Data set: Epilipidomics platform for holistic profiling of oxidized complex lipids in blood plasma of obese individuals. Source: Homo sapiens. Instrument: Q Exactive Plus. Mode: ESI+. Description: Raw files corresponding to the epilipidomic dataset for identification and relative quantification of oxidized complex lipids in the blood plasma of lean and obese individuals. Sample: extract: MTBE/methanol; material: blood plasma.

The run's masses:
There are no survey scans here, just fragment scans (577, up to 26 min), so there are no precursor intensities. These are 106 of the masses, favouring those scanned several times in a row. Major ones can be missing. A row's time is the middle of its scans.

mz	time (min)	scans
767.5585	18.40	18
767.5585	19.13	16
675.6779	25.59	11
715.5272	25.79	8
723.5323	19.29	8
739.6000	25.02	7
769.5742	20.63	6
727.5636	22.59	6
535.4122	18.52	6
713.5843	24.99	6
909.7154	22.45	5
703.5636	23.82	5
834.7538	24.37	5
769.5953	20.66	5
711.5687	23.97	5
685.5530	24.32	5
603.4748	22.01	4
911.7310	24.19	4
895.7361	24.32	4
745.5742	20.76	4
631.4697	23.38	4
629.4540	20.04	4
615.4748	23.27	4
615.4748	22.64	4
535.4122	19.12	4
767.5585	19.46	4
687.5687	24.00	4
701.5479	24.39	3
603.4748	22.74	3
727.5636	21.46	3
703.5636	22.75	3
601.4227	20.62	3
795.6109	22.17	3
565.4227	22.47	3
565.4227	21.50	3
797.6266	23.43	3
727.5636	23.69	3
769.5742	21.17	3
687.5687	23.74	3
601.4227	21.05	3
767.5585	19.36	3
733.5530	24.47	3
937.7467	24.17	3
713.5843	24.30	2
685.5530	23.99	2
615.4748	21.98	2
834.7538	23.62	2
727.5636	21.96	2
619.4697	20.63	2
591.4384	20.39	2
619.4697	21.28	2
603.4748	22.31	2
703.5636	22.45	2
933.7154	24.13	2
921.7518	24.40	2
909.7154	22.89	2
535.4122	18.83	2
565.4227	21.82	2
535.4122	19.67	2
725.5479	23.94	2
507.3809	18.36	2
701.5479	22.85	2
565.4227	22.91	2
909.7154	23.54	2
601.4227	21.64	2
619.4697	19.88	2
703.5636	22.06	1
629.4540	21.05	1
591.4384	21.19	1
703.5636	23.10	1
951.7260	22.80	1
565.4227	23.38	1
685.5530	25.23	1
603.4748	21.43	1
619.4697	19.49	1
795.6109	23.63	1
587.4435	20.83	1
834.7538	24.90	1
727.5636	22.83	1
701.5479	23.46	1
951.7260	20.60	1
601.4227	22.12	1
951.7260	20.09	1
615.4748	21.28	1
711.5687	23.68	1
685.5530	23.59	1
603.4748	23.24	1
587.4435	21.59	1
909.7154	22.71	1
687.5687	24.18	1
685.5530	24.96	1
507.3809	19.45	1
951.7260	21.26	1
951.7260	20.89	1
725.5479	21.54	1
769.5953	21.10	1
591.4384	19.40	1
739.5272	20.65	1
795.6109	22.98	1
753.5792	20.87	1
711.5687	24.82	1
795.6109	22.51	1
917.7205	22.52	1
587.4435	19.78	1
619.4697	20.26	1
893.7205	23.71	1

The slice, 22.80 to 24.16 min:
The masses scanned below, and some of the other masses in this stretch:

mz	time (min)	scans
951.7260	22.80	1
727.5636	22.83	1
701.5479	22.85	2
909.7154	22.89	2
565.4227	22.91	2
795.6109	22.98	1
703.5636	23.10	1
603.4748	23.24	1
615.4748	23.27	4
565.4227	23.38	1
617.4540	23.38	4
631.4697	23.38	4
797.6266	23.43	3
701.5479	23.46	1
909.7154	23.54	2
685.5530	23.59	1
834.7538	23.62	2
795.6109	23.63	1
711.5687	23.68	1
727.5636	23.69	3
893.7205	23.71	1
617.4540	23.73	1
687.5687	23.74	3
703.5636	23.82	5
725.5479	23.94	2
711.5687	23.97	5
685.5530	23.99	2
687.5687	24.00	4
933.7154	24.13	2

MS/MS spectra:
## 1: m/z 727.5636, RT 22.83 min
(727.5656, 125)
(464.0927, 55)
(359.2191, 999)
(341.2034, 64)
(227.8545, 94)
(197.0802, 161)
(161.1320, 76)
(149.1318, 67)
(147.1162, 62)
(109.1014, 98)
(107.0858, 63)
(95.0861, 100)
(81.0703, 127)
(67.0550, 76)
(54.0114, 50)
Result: Fragments with one fitting formula: 109.1014 C8H13+, 107.0858 C8H11+, 95.0861 C7H11+, 81.0703 C6H9+, 67.0550 C5H7+.

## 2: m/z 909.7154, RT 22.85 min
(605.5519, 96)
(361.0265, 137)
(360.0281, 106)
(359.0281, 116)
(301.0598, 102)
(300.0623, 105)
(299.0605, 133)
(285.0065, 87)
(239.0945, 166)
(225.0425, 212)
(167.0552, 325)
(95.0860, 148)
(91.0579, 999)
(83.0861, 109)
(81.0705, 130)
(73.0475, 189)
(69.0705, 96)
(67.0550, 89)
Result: Fragments with one fitting formula: 95.0860 C7H11+, 83.0861 C6H11+, 81.0705 C6H9+, 69.0705 C5H9+, 67.0550 C5H7+.

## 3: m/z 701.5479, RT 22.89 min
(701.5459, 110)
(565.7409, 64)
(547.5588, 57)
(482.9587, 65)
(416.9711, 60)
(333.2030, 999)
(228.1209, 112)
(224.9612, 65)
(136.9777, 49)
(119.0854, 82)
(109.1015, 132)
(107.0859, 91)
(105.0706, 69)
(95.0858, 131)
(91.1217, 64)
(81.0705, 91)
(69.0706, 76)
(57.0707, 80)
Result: Fragments with one fitting formula: 109.1015 C8H13+, 107.0859 C8H11+, 105.0706 C8H9+, 95.0858 C7H11+, 81.0705 C6H9+, 69.0706 C5H9+.

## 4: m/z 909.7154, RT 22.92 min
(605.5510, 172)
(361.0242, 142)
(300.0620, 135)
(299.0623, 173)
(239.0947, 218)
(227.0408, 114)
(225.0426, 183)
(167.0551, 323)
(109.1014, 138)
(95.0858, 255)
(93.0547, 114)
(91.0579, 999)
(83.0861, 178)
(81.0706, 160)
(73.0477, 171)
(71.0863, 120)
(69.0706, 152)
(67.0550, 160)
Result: Fragments with one fitting formula: 109.1014 C8H13+, 95.0858 C7H11+, 93.0547 C3H9O3+, 83.0861 C6H11+, 81.0706 C6H9+, 71.0863 C5H11+, 69.0706 C5H9+.

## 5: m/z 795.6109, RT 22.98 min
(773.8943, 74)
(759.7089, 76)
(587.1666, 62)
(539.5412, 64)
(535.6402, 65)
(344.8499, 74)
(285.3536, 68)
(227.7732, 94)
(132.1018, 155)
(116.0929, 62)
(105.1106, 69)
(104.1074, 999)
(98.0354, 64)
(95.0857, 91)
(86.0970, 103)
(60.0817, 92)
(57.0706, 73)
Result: Fragments with one fitting formula: 104.1074 C5H14NO+, 98.0354 C3H4N3O+, 95.0857 C7H11+, 86.0970 C5H12N+.

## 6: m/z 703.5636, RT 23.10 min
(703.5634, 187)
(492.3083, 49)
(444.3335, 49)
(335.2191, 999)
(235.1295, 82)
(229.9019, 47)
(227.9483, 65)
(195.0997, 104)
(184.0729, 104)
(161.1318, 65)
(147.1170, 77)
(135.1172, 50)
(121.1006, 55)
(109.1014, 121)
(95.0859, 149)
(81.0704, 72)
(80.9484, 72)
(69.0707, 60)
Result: Ion formula probably C45H76NaO4+.

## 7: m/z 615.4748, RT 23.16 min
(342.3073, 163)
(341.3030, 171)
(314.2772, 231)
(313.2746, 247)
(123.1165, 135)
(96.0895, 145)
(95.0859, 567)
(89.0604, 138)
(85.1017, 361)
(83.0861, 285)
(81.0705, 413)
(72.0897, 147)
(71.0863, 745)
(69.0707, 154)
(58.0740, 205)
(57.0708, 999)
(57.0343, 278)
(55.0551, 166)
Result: Fragments with one fitting formula: 95.0859 C7H11+, 89.0604 C4H9O2+, 85.1017 C6H13+, 83.0861 C6H11+, 81.0705 C6H9+.

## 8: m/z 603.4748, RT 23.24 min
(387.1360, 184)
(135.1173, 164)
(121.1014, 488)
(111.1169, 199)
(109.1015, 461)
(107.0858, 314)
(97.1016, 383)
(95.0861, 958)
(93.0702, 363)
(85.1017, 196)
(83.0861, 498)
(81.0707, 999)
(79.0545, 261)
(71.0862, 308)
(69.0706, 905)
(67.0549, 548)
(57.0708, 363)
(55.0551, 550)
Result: Fragments with one fitting formula: 135.1173 C10H15+, 121.1014 C9H13+, 111.1169 C8H15+, 109.1015 C8H13+, 107.0858 C8H11+, 97.1016 C7H13+, 95.0861 C7H11+, 93.0702 C7H9+, 85.1017 C6H13+, 83.0861 C6H11+, 79.0545 C6H7+, 71.0862 C5H11+, 69.0706 C5H9+, 67.0549 C5H7+.

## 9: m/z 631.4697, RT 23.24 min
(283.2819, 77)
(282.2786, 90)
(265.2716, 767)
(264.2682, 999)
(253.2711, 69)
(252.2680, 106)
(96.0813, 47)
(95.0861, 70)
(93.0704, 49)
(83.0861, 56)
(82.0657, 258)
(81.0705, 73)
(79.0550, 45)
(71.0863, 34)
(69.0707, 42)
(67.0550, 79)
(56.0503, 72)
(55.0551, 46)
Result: Fragments with one fitting formula: 95.0861 C7H11+, 83.0861 C6H11+, 82.0657 C5H8N+, 81.0705 C6H9+, 67.0550 C5H7+.

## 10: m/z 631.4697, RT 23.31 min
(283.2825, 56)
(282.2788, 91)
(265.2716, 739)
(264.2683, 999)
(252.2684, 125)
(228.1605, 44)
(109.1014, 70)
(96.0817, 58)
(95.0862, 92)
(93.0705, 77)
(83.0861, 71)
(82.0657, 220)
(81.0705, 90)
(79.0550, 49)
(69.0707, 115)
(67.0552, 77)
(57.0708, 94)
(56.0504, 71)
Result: Fragments with one fitting formula: 109.1014 C8H13+, 95.0862 C7H11+, 93.0705 C7H9+, 83.0861 C6H11+, 82.0657 C5H8N+, 81.0705 C6H9+.

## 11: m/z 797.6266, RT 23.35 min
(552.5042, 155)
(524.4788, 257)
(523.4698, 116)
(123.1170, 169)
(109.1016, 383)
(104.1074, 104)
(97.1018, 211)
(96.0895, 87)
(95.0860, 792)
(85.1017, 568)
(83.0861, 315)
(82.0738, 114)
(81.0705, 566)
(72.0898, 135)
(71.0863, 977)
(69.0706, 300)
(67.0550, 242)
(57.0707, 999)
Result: Fragments with one fitting formula: 123.1170 C9H15+, 109.1016 C8H13+, 104.1074 C5H14NO+, 97.1018 C7H13+, 95.0860 C7H11+, 85.1017 C6H13+, 83.0861 C6H11+, 81.0705 C6H9+, 71.0863 C5H11+, 69.0706 C5H9+, 67.0550 C5H7+.

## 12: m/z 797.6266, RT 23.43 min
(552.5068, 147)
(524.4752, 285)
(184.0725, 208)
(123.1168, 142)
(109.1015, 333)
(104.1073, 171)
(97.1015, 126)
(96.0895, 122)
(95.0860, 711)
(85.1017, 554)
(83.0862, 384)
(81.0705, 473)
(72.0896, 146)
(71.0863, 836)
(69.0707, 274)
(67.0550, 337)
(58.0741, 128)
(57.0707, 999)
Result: Fragments with one fitting formula: 109.1015 C8H13+, 104.1073 C5H14NO+, 97.1015 C7H13+, 95.0860 C7H11+, 85.1017 C6H13+, 83.0862 C6H11+, 81.0705 C6H9+, 71.0863 C5H11+.

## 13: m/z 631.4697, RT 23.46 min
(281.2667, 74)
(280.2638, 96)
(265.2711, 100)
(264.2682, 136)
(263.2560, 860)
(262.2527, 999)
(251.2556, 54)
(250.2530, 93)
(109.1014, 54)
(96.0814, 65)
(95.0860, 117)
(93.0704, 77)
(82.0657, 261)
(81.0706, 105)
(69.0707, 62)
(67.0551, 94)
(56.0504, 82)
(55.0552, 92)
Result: Fragments with one fitting formula: 109.1014 C8H13+, 96.0814 C6H10N+, 95.0860 C7H11+, 93.0704 C7H9+, 82.0657 C5H8N+, 81.0706 C6H9+.

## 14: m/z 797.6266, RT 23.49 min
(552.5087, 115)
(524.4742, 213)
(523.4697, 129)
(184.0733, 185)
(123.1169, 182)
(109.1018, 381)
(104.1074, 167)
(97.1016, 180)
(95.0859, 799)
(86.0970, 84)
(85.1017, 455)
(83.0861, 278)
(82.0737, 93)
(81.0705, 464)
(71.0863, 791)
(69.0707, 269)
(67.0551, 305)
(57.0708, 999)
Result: Fragments with one fitting formula: 123.1169 C9H15+, 109.1018 C8H13+, 104.1074 C5H14NO+, 97.1016 C7H13+, 95.0859 C7H11+, 86.0970 C5H12N+, 85.1017 C6H13+, 83.0861 C6H11+, 81.0705 C6H9+, 71.0863 C5H11+.

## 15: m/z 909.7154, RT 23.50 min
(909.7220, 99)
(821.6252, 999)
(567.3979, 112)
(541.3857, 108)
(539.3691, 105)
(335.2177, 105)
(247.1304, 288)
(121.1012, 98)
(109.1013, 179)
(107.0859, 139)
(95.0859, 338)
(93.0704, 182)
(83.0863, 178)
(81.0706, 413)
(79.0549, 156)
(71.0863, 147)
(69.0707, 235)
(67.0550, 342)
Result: Ion formula probably C55H98NaO8+.
Assigned peaks:
  909.7220 = C55H98NaO8+ (precursor)
  121.1012 = C9H13+
  109.1013 = C8H13+
  107.0859 = C8H11+
  95.0859 = C7H11+
  93.0704 = C7H9+
  83.0863 = C6H11+
  81.0706 = C6H9+
  79.0549 = C6H7+
  71.0863 = C5H11+
  69.0707 = C5H9+
  67.0550 = C5H7+

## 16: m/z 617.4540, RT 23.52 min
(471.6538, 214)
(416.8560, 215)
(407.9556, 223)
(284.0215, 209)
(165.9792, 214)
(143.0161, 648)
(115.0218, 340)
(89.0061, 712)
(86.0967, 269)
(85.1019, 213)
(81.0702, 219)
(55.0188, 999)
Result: Fragments with one fitting formula: 86.0967 C5H12N+, 85.1019 C6H13+, 81.0702 C6H9+.

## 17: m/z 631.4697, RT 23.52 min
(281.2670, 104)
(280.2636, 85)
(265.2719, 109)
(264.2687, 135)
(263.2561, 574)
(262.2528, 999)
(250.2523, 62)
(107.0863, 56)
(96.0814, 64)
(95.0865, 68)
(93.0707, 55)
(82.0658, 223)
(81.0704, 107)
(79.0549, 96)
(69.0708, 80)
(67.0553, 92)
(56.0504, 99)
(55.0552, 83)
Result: Fragments with one fitting formula: 107.0863 C8H11+, 96.0814 C6H10N+, 93.0707 C7H9+, 82.0658 C5H8N+, 81.0704 C6H9+, 79.0549 C6H7+.

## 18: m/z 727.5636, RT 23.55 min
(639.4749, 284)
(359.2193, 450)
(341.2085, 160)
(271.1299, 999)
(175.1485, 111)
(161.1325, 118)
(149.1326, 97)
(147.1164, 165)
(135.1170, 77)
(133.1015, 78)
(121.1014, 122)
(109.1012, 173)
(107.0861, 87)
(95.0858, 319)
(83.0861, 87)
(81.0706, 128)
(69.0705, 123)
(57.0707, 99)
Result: Fragments with one fitting formula: 135.1170 C10H15+, 133.1015 C10H13+, 121.1014 C9H13+, 109.1012 C8H13+, 107.0861 C8H11+, 95.0858 C7H11+, 83.0861 C6H11+, 81.0706 C6H9+, 69.0705 C5H9+.

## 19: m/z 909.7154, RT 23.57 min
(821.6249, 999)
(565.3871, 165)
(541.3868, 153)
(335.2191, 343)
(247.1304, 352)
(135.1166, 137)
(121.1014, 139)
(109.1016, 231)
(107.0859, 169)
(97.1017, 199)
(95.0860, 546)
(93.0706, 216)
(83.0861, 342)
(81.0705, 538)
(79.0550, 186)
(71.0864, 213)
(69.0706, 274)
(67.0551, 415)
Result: Ion formula probably C55H98NaO8+.
Assigned peaks:
  565.3871 = C34H54NaO5+
  135.1166 = C10H15+
  121.1014 = C9H13+
  109.1016 = C8H13+
  107.0859 = C8H11+
  97.1017 = C7H13+
  95.0860 = C7H11+
  93.0706 = C7H9+
  83.0861 = C6H11+
  81.0705 = C6H9+
  79.0550 = C6H7+
  71.0864 = C5H11+
  69.0706 = C5H9+
  67.0551 = C5H7+

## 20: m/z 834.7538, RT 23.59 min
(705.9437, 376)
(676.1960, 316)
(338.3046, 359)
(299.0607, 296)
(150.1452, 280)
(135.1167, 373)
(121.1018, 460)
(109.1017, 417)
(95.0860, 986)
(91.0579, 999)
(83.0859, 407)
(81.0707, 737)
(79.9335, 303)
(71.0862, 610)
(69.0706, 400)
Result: The ion is C52H100NO6+.
Assigned peaks:
  135.1167 = C10H15+
  121.1018 = C9H13+
  109.1017 = C8H13+
  95.0860 = C7H11+
  83.0859 = C6H11+
  81.0707 = C6H9+
  71.0862 = C5H11+
  69.0706 = C5H9+

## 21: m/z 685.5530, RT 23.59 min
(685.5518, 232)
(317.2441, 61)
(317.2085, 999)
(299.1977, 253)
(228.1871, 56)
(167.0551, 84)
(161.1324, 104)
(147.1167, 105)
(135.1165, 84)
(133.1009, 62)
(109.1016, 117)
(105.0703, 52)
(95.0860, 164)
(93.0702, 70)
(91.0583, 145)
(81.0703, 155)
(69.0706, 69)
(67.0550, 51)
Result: Ion formula probably C45H74NaO3+.

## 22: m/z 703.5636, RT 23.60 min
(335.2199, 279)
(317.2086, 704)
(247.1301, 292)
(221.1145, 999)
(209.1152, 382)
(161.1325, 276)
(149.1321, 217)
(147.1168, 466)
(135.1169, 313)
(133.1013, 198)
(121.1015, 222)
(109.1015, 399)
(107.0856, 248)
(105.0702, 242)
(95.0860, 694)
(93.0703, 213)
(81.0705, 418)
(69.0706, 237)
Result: Ion formula probably C45H76NaO4+. This ion alone may not settle the call.
Assigned peaks:
  335.2199 = C18H32NaO4+
  209.1152 = C10H18NaO3+
  161.1325 = C12H17+
  147.1168 = C11H15+
  135.1169 = C10H15+
  133.1013 = C10H13+
  121.1015 = C9H13+
  109.1015 = C8H13+
  107.0856 = C8H11+
  105.0702 = C8H9+
  95.0860 = C7H11+
  93.0703 = C7H9+
  81.0705 = C6H9+
  69.0706 = C5H9+

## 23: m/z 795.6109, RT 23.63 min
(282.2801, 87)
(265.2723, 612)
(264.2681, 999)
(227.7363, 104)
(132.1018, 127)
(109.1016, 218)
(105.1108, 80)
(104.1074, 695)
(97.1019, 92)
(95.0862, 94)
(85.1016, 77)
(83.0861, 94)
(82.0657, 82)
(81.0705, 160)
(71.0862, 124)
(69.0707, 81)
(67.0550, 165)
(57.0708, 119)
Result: Fragments with one fitting formula: 109.1016 C8H13+, 104.1074 C5H14NO+, 97.1019 C7H13+, 95.0862 C7H11+, 85.1016 C6H13+, 83.0861 C6H11+, 82.0657 C5H8N+, 81.0705 C6H9+, 71.0862 C5H11+.

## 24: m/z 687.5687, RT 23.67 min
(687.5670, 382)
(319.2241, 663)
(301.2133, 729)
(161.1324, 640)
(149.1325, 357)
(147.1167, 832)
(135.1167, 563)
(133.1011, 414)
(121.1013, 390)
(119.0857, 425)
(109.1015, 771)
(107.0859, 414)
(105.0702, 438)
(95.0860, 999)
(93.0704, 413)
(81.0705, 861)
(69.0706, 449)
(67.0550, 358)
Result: Ion formula probably C45H76NaO3+. This scan alone may not settle the call.
Assigned peaks:
  687.5670 = C45H76NaO3+ (precursor)
  161.1324 = C12H17+
  149.1325 = C11H17+
  147.1167 = C11H15+
  135.1167 = C10H15+
  133.1011 = C10H13+
  121.1013 = C9H13+
  119.0857 = C9H11+
  109.1015 = C8H13+
  107.0859 = C8H11+
  105.0702 = C8H9+
  95.0860 = C7H11+
  93.0704 = C7H9+
  81.0705 = C6H9+
  69.0706 = C5H9+
  67.0550 = C5H7+

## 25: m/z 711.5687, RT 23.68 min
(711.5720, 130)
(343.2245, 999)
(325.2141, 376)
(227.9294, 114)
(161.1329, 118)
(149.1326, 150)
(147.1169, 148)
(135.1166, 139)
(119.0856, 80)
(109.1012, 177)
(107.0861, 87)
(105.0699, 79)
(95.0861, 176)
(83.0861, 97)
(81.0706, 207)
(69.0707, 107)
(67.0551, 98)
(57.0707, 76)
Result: Ion formula probably C47H76NaO3+.

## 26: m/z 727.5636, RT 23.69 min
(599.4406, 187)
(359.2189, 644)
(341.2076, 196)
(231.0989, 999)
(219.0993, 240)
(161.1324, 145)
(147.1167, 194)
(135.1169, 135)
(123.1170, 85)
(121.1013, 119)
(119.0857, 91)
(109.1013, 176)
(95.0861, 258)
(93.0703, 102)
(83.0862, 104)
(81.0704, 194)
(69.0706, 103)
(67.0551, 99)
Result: Ion formula probably C47H76NaO4+.

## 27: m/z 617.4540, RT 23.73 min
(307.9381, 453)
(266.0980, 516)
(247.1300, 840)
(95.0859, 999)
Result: Ion formula probably C34H66O7P+. This scan alone may not settle the call. Much of the strong signal is not assigned to this ion.

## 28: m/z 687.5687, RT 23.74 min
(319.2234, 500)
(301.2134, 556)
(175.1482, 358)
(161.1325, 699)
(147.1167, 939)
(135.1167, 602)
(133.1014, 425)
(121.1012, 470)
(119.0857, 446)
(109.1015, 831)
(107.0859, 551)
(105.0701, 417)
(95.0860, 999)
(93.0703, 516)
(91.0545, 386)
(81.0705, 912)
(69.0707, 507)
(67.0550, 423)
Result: Ion formula probably C45H76NaO3+. This scan alone may not settle the call.
Assigned peaks:
  175.1482 = C13H19+
  161.1325 = C12H17+
  147.1167 = C11H15+
  135.1167 = C10H15+
  133.1014 = C10H13+
  121.1012 = C9H13+
  119.0857 = C9H11+
  109.1015 = C8H13+
  107.0859 = C8H11+
  105.0701 = C8H9+
  95.0860 = C7H11+
  93.0703 = C7H9+
  91.0545 = C7H7+
  81.0705 = C6H9+
  69.0707 = C5H9+
  67.0550 = C5H7+

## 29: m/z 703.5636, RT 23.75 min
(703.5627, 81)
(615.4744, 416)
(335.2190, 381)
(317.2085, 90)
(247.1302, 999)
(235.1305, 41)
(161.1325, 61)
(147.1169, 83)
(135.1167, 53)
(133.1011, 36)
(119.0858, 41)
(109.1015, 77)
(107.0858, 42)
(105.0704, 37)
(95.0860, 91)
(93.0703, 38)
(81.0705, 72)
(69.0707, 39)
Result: Ion formula probably C45H76NaO4+.

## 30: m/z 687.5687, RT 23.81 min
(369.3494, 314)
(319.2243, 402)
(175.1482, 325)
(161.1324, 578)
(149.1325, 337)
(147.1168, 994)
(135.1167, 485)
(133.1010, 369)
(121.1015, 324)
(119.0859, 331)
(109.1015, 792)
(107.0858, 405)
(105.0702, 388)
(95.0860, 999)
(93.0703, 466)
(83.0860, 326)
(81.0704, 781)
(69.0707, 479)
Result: Ion formula probably C45H76NaO3+. This scan alone may not settle the call.
Assigned peaks:
  175.1482 = C13H19+
  161.1324 = C12H17+
  149.1325 = C11H17+
  147.1168 = C11H15+
  135.1167 = C10H15+
  133.1010 = C10H13+
  121.1015 = C9H13+
  119.0859 = C9H11+
  109.1015 = C8H13+
  107.0858 = C8H11+
  105.0702 = C8H9+
  95.0860 = C7H11+
  93.0703 = C7H9+
  83.0860 = C6H11+
  81.0704 = C6H9+
  69.0707 = C5H9+

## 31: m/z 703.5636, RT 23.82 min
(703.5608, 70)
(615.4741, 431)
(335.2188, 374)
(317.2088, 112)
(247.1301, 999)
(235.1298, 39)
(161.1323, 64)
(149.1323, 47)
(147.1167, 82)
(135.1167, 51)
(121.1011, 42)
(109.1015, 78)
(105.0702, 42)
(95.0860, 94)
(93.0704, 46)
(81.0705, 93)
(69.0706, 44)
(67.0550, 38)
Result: Ion formula probably C45H76NaO4+.

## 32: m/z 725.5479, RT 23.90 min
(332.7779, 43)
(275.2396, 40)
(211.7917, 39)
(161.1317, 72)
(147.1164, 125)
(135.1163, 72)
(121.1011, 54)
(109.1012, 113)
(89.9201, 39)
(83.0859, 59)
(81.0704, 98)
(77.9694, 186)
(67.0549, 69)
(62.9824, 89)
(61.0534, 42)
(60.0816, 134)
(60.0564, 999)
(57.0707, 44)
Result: Fragments with one fitting formula: 109.1012 C8H13+, 83.0859 C6H11+, 81.0704 C6H9+, 67.0549 C5H7+.

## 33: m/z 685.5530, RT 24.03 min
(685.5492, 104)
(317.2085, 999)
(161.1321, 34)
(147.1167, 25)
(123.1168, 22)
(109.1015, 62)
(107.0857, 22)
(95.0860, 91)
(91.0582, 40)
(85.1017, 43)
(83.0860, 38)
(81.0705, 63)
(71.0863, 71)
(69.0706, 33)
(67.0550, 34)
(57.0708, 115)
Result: Ion formula probably C45H74NaO3+.

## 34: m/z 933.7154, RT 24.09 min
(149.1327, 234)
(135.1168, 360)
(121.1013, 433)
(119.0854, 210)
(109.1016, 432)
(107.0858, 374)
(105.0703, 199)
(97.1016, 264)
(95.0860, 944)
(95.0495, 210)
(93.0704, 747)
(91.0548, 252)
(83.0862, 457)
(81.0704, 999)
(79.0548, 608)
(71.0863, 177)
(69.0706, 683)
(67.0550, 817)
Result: Fragments with one fitting formula: 149.1327 C11H17+, 121.1013 C9H13+, 109.1016 C8H13+, 107.0858 C8H11+, 105.0703 C8H9+, 97.1016 C7H13+, 95.0860 C7H11+, 95.0495 C6H7O+, 93.0704 C7H9+, 91.0548 C7H7+, 83.0862 C6H11+, 81.0704 C6H9+, 79.0548 C6H7+, 71.0863 C5H11+, 69.0706 C5H9+.

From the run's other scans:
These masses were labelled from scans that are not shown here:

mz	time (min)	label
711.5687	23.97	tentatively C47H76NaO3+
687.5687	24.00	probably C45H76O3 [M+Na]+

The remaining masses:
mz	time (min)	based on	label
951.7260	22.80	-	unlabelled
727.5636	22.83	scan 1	unlabelled
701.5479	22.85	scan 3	unlabelled
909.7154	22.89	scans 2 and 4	unlabelled
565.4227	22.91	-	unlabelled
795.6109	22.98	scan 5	unlabelled
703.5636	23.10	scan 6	tentatively C45H76NaO4+
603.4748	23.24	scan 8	unlabelled
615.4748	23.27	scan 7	unlabelled
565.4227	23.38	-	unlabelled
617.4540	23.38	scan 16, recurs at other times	unlabelled (perhaps background, or a peak's tail)
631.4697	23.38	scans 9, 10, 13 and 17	unlabelled
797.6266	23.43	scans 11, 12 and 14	unlabelled
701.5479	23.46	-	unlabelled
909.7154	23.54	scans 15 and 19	tentatively C55H98NaO8+
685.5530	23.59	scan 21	tentatively C45H74NaO3+
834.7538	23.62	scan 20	C52H100NO6+
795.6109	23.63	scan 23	unlabelled
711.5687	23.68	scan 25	tentatively C47H76NaO3+
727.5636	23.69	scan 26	tentatively C47H76NaO4+
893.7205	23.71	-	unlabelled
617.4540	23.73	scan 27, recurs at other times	tentatively C34H66O7P+ (the spectrum may be mixed) (perhaps background, or a peak's tail)
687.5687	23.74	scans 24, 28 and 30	tentatively C45H76NaO3+
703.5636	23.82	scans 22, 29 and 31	tentatively C45H76NaO4+
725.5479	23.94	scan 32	unlabelled
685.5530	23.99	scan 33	tentatively C45H74NaO3+
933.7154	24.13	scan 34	unlabelled